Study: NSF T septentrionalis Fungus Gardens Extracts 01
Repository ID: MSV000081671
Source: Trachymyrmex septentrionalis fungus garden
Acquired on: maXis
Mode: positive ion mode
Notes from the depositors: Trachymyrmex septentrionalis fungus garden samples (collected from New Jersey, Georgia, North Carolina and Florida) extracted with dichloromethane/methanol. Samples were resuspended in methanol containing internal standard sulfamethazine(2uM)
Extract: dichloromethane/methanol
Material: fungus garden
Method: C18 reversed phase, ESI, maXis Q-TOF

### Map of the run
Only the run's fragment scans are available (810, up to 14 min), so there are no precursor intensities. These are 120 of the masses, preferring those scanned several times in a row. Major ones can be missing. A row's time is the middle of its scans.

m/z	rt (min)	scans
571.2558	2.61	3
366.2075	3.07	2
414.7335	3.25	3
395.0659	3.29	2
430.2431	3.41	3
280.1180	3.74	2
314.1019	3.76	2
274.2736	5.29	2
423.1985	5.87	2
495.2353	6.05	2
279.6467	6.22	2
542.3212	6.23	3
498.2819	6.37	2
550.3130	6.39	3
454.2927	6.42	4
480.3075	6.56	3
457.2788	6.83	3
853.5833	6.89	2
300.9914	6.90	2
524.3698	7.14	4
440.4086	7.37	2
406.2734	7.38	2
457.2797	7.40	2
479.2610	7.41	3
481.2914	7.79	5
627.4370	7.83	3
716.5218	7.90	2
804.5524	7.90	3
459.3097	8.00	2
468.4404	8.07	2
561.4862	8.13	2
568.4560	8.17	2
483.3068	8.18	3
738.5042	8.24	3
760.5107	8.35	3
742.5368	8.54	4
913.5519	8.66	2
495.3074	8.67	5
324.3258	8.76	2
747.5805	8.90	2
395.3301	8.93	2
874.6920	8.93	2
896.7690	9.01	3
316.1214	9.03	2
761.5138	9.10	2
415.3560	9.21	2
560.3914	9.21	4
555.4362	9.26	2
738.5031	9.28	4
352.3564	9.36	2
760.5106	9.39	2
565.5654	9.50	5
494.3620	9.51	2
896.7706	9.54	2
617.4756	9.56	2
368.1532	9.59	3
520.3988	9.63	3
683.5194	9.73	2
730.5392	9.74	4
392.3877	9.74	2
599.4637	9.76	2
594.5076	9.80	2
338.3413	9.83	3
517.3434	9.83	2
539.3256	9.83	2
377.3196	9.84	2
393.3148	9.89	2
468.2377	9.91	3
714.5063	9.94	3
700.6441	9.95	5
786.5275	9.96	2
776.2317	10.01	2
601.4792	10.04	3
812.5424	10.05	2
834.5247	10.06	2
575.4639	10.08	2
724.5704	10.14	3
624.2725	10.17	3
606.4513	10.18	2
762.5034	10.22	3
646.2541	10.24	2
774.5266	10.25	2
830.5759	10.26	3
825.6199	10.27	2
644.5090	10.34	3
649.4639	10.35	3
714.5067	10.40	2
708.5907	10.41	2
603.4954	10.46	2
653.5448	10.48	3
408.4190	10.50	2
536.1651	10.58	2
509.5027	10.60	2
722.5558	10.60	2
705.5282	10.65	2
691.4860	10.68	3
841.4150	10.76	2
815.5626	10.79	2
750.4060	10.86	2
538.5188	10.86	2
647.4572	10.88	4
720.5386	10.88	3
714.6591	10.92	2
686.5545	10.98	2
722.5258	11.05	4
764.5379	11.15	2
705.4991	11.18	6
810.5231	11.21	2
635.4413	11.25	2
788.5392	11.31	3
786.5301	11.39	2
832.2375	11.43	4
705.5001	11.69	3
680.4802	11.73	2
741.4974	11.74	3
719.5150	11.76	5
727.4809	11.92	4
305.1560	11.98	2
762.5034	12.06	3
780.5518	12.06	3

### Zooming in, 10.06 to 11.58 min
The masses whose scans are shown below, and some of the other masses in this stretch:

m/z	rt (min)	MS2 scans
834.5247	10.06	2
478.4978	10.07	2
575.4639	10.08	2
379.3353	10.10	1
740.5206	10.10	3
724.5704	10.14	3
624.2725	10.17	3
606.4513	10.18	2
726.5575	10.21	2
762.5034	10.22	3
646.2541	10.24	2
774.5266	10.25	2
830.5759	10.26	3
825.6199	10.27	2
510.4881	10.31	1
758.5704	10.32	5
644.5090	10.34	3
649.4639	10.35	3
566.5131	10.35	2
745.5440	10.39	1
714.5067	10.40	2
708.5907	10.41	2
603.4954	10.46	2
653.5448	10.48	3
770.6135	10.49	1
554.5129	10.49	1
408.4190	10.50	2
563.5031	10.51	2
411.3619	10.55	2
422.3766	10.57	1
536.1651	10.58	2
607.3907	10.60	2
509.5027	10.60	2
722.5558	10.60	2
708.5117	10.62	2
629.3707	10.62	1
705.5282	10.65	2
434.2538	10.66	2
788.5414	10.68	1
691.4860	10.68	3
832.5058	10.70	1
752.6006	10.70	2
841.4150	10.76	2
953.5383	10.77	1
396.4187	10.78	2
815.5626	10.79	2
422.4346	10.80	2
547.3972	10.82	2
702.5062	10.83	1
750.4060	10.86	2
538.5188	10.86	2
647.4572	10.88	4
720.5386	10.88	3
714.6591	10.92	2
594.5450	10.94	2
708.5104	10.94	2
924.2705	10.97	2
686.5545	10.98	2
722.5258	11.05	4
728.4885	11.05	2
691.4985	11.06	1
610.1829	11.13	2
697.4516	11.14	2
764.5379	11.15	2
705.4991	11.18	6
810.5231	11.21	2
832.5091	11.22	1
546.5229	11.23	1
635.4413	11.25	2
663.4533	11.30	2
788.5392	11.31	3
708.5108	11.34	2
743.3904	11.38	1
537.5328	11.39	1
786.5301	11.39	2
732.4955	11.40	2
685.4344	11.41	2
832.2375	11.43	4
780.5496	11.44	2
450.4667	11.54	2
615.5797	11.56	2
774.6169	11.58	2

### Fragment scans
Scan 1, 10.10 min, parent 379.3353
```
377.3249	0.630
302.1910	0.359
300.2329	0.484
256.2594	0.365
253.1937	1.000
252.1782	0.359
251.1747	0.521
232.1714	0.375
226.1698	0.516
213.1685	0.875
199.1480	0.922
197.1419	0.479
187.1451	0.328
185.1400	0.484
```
Best ion formula, uncertain: C28H43+. Some main peaks are unassigned, so the spectrum may be mixed.

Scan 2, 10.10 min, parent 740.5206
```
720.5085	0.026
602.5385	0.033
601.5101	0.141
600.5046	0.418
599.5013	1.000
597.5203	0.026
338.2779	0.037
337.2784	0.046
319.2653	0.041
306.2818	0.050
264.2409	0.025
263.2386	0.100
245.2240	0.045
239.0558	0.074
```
Fragments are those of a phosphatidylethanolamine. Mass fits PE 36:4, C41H74NO8P, as [M+H]+. Only the total of carbons and double bonds is known.
Peaks:
- 599.5013 C39H67O4+

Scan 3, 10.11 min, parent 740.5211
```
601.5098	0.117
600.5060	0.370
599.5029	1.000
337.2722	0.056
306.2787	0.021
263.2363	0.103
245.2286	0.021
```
phosphatidylethanolamine; PE 36:4; C41H74NO8P; [M+H]+. Sum composition; the individual chains are not resolved.
Peaks:
- 599.5029 C39H67O4+
- 337.2722 C21H37O3+
- 263.2363 C18H31O+

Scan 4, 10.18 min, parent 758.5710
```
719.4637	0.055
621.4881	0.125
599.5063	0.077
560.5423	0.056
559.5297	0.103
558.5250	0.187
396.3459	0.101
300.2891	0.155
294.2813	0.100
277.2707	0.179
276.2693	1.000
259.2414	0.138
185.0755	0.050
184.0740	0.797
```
Level 3: PC 34:2 | C42H80NO8P | [M+H]+.
Peaks:
- 621.4881 C41H65O4+
- 560.5423 C37H70NO2+
- 559.5297 C34H71O5+
- 558.5250 C37H68NO2+
- 396.3459 C24H46NO3+
- 300.2891 C18H38NO2+
- 276.2693 C19H34N+
- 259.2414 C19H31+
- 184.0740 C5H15NO4P+

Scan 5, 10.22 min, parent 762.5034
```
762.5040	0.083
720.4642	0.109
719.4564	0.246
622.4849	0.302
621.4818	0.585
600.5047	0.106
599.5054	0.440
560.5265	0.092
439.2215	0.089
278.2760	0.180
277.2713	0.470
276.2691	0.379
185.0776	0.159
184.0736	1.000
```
Composition C41H74NNaO8P+; not identified further.
Peaks:
- 762.5040 precursor
- 621.4818 C39H66NaO4+
- 599.5054 C39H67O4+
- 439.2215 C21H37NaO6P+
- 276.2691 C19H34N+

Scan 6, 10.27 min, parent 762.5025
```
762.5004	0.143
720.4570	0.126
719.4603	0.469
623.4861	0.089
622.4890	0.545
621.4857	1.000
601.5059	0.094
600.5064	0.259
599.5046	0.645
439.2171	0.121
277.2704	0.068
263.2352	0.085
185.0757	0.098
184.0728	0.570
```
Composition C41H74NNaO8P+; not identified further. Class: Glycerophospholipids.
Peaks:
- 762.5004 precursor
- 720.4570 C38H68NNaO8P+ (C3H6 lost)
- 719.4603 C39H69NaO8P+ (C2H5N lost)
- 599.5046 C39H67O4+
- 263.2352 C16H32NaO+

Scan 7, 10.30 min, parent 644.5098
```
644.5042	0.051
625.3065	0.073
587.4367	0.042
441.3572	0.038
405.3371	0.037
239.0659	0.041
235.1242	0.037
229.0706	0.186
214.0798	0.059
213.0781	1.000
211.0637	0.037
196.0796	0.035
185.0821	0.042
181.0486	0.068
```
Tentatively the lipid HexCer 30:1;O2 (C36H69NO8, [M+H]+). This scan alone may not settle the call.
Peaks:
- 644.5042 precursor
- 229.0706 C10H13O6+
- 213.0781 C13H11NO2+•
- 181.0486 C9H9O4+

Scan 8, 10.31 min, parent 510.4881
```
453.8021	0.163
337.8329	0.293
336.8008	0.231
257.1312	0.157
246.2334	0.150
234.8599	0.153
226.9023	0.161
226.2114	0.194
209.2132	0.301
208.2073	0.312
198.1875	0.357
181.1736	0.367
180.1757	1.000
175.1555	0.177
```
Best ion formula, uncertain: C32H64NO3+. Some main peaks are unassigned, so the spectrum may be mixed.

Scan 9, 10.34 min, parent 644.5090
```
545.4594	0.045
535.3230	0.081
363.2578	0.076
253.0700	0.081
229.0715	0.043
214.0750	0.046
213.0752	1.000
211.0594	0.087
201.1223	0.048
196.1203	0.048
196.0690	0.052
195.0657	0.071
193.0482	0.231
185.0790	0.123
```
Best ion formula, uncertain: C36H70NO8+. This scan alone may not settle the call.
Peaks:
- 253.0700 C12H13O6+
- 229.0715 C10H13O6+
- 213.0752 C10H13O5+
- 211.0594 C10H11O5+
- 195.0657 C10H11O4+

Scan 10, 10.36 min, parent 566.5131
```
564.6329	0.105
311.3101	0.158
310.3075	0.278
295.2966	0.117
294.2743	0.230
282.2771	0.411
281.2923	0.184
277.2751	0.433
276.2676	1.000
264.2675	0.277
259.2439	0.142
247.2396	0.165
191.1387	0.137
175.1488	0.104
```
Tentatively the lipid Cer 35:2;O3 (C35H67NO4, [M+H]+).

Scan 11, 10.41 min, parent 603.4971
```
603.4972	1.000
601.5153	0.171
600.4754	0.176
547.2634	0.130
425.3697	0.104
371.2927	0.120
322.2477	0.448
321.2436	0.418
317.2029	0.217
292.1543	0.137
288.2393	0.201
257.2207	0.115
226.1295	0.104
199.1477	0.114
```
Best ion formula, uncertain: C38H67O5+.

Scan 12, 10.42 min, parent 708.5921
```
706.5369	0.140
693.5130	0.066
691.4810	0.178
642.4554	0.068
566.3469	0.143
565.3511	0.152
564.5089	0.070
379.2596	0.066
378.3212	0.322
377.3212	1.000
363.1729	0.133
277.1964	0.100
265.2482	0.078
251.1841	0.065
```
Best ion formula, uncertain: C46H78NO4+. This scan alone may not settle the call.

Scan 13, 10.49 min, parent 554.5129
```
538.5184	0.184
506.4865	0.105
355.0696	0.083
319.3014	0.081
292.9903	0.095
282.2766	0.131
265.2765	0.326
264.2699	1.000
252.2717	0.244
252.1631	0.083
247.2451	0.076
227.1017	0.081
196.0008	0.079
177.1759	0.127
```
Composition C34H68NO4+; not identified further.

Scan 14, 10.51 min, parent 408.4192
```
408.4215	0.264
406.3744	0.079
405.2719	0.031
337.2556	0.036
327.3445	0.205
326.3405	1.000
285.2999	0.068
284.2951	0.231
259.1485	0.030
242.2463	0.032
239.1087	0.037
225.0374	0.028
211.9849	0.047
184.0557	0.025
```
Best ion formula, uncertain: C27H54NO+. This scan alone may not settle the call.
Peaks:
- 408.4215 precursor
- 326.3405 C21H44NO+ (C6H10 lost)
- 284.2951 C18H38NO+

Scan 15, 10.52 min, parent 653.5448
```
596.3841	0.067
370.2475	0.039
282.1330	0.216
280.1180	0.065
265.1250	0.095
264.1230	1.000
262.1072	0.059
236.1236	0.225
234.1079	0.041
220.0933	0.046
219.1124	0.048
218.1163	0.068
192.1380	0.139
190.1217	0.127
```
Best ion formula, uncertain: C38H73N2O6+. Another ion of the same compound would help confirm this.
Peaks:
- 282.1330 C14H20NO5+
- 280.1180 C14H18NO5+
- 264.1230 C14H18NO4+
- 262.1072 C14H16NO4+
- 219.1124 C12H15N2O2+
- 218.1163 C13H16NO2+
- 192.1380 C12H18NO+
- 190.1217 C12H16NO+

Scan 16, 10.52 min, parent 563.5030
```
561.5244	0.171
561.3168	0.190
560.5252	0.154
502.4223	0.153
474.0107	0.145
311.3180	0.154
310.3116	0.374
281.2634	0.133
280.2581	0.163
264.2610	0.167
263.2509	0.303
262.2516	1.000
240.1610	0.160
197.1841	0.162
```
Best ion formula, uncertain: C36H67O4+. Another ion of the same compound would help confirm this. Some main peaks are unassigned, so the spectrum may be mixed.

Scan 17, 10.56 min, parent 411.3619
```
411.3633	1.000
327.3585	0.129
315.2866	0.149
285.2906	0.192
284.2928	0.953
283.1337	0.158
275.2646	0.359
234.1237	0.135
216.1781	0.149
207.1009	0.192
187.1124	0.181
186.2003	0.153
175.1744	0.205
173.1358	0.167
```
Best ion formula, uncertain: C29H47O+. This scan alone may not settle the call. Some main peaks are unassigned, so the spectrum may be mixed.

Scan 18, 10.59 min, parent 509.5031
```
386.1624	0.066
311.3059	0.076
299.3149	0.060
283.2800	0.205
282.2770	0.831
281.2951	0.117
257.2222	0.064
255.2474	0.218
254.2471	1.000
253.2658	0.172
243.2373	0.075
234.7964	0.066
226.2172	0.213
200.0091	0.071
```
Composition C32H65N2O2+; not identified further. This scan alone may not settle the call.

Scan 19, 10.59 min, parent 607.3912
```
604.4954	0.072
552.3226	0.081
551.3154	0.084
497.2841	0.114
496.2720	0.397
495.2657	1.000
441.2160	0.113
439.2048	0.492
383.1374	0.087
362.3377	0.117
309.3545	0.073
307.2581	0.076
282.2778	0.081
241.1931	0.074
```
Best ion formula, uncertain: C38H56O4P+.
Peaks:
- 496.2720 C30H41O4P+•
- 495.2657 C30H40O4P+
- 439.2048 C26H32O4P+

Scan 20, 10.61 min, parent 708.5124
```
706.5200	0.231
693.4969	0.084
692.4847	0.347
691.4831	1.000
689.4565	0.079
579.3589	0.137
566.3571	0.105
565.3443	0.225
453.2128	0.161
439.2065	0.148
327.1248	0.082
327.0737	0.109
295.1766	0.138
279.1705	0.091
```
Candidate ion formulas, none certain: C37H71N3NaO8+, score 0.11.

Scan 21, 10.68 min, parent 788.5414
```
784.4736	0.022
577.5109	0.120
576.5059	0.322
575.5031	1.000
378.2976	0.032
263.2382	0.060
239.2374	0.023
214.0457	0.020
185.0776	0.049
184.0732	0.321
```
Lipid PS 36:2 (C42H78NO10P, [M+H]+); chains and positions are not fixed.
Peaks:
- 575.5031 C37H67O4+
- 184.0732 C5H15NO4P+

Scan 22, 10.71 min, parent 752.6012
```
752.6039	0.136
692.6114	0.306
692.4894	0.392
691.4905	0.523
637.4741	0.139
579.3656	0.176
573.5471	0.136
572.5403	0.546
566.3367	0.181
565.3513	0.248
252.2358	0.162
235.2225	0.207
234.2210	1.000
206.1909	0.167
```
Best ion formula, uncertain: C44H82NO8+. Some main peaks are unassigned, so the spectrum may be mixed.

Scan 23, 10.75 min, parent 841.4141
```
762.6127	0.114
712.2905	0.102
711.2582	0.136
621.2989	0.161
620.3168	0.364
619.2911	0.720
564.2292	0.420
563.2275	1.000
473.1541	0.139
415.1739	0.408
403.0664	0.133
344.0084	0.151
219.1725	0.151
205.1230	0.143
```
Tentatively CC(C)(C)c1cc(CCC(=O)OCC(COC(=O)CCc2ccc(O)cc2)(COC(=O)CCc2ccc(O)cc2)COC(=O)CCc2ccc(O)cc2)cc(C(C)(C)C)c1O (C49H60O12, [M+H]+). This scan alone may not settle the call.
Peaks:
- 712.2905 C41H44O11+•
- 620.3168 C33H48O11+•
- 619.2911 C36H43O9+
- 563.2275 C32H35O9+
- 415.1739 C23H27O7+
- 403.0664 C19H15O10+
- 205.1230 C13H17O2+
Ranked candidates for C49H60O12 [M+H]+:
- CC(C)(C)c1cc(CCC(=O)OCC(COC(=O)CCc2ccc(O)cc2)(COC(=O)CCc2ccc(O)cc2)COC(=O)CCc2ccc(O)cc2)cc(C(C)(C)C)c1O (59%)
- none of these (41%)

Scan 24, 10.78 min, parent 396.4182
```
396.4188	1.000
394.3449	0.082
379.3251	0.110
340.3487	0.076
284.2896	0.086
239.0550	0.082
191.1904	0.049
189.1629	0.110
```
Composition C26H54NO+; not identified further. This scan alone may not settle the call.

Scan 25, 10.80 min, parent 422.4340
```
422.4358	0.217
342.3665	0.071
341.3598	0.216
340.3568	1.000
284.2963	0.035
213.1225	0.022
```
Best ion formula, uncertain: C28H56NO+. This scan alone may not settle the call.
Peaks:
- 422.4358 precursor
- 340.3568 C22H46NO+ (C6H10 lost)
Ranked candidates for C28H55NO [M+H]+:
- N-cyclohexyldocosanamide, CCCCCCCCCCCCCCCCCCCCCC(=O)NC1CCCCC1 (27%)
- none of these (73%)

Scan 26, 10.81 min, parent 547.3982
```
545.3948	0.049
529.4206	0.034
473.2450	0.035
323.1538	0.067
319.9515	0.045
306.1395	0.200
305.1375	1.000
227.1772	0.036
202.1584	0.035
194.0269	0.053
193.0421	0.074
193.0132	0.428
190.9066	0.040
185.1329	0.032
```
Tentatively Tris(2-ethylhexyl)trimellitate, CCCCC(CC)COC(=O)c1ccc(C(=O)OCC(CC)CCCC)c(C(=O)OCC(CC)CCCC)c1 or a related isomer (C33H54O6, [M+H]+). Class: Benzene and substituted derivatives. This scan alone may not settle the call.
Peaks:
- 305.1375 C17H21O5+
- 193.0132 C9H5O5+
Ranked candidates for C33H54O6 [M+H]+:
- Tris(2-ethylhexyl)trimellitate, CCCCC(CC)COC(=O)c1ccc(C(=O)OCC(CC)CCCC)c(C(=O)OCC(CC)CCCC)c1 (36%)
- trioctyl benzene-1,2,4-tricarboxylate, CCCCCCCCOC(=O)c1ccc(C(=O)OCCCCCCCC)c(C(=O)OCCCCCCCC)c1 (23%)
- none of these (41%)

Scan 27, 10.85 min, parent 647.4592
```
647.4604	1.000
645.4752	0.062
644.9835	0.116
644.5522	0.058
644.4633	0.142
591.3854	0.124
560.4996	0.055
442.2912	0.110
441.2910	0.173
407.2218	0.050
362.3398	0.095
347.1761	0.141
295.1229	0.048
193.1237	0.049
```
Composition C42H64O3P+; not identified further. This scan alone may not settle the call.

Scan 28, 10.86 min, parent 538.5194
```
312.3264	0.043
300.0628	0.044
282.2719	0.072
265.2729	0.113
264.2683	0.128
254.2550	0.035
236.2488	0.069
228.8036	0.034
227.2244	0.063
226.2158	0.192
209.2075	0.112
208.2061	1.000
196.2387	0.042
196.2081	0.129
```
Tentatively the lipid Cer 34:1;O2 (C34H67NO3, [M+H]+). This scan alone may not settle the call.
Peaks:
- 312.3264 C20H42NO+
- 264.2683 C18H34N+
- 226.2158 C14H28NO+
- 208.2061 C14H26N+

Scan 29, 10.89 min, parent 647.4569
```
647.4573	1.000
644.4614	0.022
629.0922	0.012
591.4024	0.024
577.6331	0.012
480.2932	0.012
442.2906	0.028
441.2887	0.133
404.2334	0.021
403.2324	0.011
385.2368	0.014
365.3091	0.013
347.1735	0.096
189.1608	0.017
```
Best ion formula, uncertain: C42H64O3P+. This scan alone may not settle the call.

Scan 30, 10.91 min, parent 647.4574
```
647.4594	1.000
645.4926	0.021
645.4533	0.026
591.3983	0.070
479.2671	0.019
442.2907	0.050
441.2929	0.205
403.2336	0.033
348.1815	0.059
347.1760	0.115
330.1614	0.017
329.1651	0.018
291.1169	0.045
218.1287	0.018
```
Tentatively Irgafos 168, CC(C)(C)c1ccc(OP(Oc2ccc(C(C)(C)C)cc2C(C)(C)C)Oc2ccc(C(C)(C)C)cc2C(C)(C)C)c(C(C)(C)C)c1 or a related isomer (C42H63O3P, [M+H]+). This scan alone may not settle the call.
Peaks:
- 591.3983 C38H56O3P+ (C4H8 lost)
- 347.1760 C20H28O3P+
- 291.1169 C23H15+
Ranked candidates for C42H63O3P [M+H]+:
- Irgafos 168, CC(C)(C)c1ccc(OP(Oc2ccc(C(C)(C)C)cc2C(C)(C)C)Oc2ccc(C(C)(C)C)cc2C(C)(C)C)c(C(C)(C)C)c1 (40%)
- CC(C)(C)C1=CC(C(C)(C)C)C(OP(Oc2ccc(C(C)(C)C)cc2C(C)(C)C)Oc2ccc(C(C)(C)C)cc2C(C)(C)C)=C=C1 (3%)
- none of these (57%)

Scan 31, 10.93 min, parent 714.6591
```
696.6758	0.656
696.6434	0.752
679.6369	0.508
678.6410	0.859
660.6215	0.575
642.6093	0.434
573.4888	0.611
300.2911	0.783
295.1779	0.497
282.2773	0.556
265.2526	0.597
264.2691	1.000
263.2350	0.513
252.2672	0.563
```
Composition C43H88NO6+; not identified further. This scan alone may not settle the call.

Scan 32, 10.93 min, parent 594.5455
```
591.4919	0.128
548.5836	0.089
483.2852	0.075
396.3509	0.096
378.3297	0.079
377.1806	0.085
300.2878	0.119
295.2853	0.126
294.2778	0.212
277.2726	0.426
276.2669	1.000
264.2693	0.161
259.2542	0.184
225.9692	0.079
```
Composition C37H72NO4+; not identified further.

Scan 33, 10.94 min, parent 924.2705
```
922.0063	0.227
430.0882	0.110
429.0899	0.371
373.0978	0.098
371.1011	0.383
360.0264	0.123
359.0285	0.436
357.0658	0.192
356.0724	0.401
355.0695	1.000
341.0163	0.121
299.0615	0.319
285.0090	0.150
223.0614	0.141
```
Reads as siloxane background ion.

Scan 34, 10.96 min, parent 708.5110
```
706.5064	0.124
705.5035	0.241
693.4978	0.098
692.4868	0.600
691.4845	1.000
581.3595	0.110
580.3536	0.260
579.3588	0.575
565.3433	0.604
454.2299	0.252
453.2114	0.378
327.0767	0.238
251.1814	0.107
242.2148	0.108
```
Losses from the precursor: NH3 to 691.4845.

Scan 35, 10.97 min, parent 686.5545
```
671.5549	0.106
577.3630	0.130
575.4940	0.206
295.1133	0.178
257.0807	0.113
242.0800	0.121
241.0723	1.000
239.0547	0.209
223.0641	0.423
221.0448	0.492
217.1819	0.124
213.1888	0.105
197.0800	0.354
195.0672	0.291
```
Best ion formula, uncertain: C39H76NO8+.

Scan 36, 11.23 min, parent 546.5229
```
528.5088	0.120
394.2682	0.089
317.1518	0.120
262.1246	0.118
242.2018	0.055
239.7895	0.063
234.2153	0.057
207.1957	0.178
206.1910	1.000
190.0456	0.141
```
Candidate ion formulas, none certain: C36H68NO2+, score 0.81.

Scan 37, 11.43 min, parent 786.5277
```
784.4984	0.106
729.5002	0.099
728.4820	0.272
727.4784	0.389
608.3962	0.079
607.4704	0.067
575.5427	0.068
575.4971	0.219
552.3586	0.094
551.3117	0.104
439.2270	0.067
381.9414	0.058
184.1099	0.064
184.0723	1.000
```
Composition C42H77NO10P+; not identified further.
Peaks:
- 728.4820 C39H71NO9P+ (C3H6O lost)
- 727.4784 C39H70NO9P+•
- 184.1099 C6H19NO3P+
- 184.0723 C5H15NO4P+

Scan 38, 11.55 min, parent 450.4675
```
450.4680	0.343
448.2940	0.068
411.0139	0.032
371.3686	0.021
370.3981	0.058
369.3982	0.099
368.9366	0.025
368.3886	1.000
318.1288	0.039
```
Composition C30H60NO+; not identified further.
Peaks:
- 450.4680 precursor
- 368.3886 C24H50NO+ (C6H10 lost)
Ranked candidates for C30H59NO [M+H]+:
- CCCCCCCCCCCCCCCCCCCCCCCC(=O)NC1CCCCC1 (in silico) (10%)
- none of these (90%)

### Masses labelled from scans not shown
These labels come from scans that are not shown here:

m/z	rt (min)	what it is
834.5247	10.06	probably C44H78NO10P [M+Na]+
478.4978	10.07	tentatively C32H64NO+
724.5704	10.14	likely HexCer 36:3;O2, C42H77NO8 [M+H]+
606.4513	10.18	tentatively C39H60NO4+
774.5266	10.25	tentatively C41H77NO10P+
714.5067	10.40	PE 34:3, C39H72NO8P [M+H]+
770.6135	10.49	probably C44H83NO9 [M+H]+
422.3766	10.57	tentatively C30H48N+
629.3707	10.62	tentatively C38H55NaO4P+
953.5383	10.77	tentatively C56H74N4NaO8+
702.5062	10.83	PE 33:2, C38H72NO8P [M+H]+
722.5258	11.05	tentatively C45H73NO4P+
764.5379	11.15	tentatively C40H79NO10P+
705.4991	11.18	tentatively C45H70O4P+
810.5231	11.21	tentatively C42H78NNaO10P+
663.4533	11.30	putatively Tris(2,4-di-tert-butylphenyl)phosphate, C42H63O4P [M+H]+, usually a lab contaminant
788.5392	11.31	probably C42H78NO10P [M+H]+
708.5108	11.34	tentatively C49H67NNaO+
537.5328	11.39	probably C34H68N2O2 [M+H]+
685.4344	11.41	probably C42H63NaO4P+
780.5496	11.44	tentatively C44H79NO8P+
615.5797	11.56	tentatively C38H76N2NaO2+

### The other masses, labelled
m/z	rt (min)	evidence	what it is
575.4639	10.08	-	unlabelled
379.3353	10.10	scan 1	tentatively C28H43+ (the spectrum may be mixed)
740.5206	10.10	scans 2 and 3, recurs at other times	PE 36:4, C41H74NO8P [M+H]+ (perhaps background, or a peak's tail)
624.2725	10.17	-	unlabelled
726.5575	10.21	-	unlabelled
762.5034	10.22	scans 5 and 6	C41H74NNaO8P+
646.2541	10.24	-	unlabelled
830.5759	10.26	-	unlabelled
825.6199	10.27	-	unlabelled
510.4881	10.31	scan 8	tentatively C32H64NO3+ (the spectrum may be mixed)
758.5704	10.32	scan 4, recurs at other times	PC 34:2, C42H80NO8P [M+H]+ (perhaps background, or a peak's tail)
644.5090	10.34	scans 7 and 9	tentatively HexCer 30:1;O2, C36H69NO8 [M+H]+
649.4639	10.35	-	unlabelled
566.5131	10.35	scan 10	tentatively Cer 35:2;O3, C35H67NO4 [M+H]+
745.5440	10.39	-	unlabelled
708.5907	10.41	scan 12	tentatively C46H78NO4+
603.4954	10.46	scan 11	tentatively C38H67O5+
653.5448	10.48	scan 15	tentatively C38H73N2O6+
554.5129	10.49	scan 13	probably C34H68NO4+
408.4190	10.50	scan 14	tentatively C27H54NO+
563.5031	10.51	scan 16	tentatively C36H67O4+ (the spectrum may be mixed)
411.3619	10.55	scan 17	tentatively C29H47O+ (the spectrum may be mixed)
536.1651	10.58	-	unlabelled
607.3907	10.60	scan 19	tentatively C38H56O4P+
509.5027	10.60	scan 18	probably C32H65N2O2+
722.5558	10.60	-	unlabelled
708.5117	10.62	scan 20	unlabelled
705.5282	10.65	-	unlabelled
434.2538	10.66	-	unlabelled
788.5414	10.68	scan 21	PS 36:2, C42H78NO10P [M+H]+
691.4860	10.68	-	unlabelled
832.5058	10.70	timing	probably [M+2Na-H]+ of the molecule that gives 788.5414 (PS 36:2)
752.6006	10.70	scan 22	tentatively C44H82NO8+ (the spectrum may be mixed)
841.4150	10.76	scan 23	tentatively CC(C)(C)c1cc(CCC(=O)OCC(COC(=O)CCc2ccc(O)cc2)(COC(=O)CCc2ccc(O)cc2)COC(=O)CCc2ccc(O)cc2)cc(C(C)(C)C)c1O, C49H60O12 [M+H]+, usually a lab contaminant
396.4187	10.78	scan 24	probably C26H54NO+
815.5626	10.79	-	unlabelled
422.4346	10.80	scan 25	tentatively C28H56NO+
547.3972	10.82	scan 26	tentatively Tris(2-ethylhexyl)trimellitate or an isomer, C33H54O6 [M+H]+, usually a lab contaminant
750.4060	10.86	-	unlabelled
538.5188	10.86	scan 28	tentatively Cer 34:1;O2, C34H67NO3 [M+H]+
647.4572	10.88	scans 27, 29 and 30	tentatively Irgafos 168 or an isomer, C42H63O3P [M+H]+, usually a lab contaminant
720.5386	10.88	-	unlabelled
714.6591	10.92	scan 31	probably C43H88NO6+
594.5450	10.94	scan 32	probably C37H72NO4+
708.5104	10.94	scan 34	unlabelled
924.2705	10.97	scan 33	probably a siloxane background ion
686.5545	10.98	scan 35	tentatively C39H76NO8+
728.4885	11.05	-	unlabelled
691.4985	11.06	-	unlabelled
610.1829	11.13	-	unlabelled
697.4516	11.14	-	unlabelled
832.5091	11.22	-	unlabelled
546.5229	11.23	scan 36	unlabelled
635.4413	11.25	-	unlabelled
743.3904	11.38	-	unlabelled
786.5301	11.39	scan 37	C42H77NO10P+
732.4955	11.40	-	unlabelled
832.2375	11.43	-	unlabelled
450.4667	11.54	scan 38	C30H60NO+
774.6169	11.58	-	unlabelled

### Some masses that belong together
- At 10.68 min, 2 masses probably come from one molecule, PS 36:2 (C42H78NO10P): 788.5414 [M+H]+ and 832.5058 [M+2Na-H]+.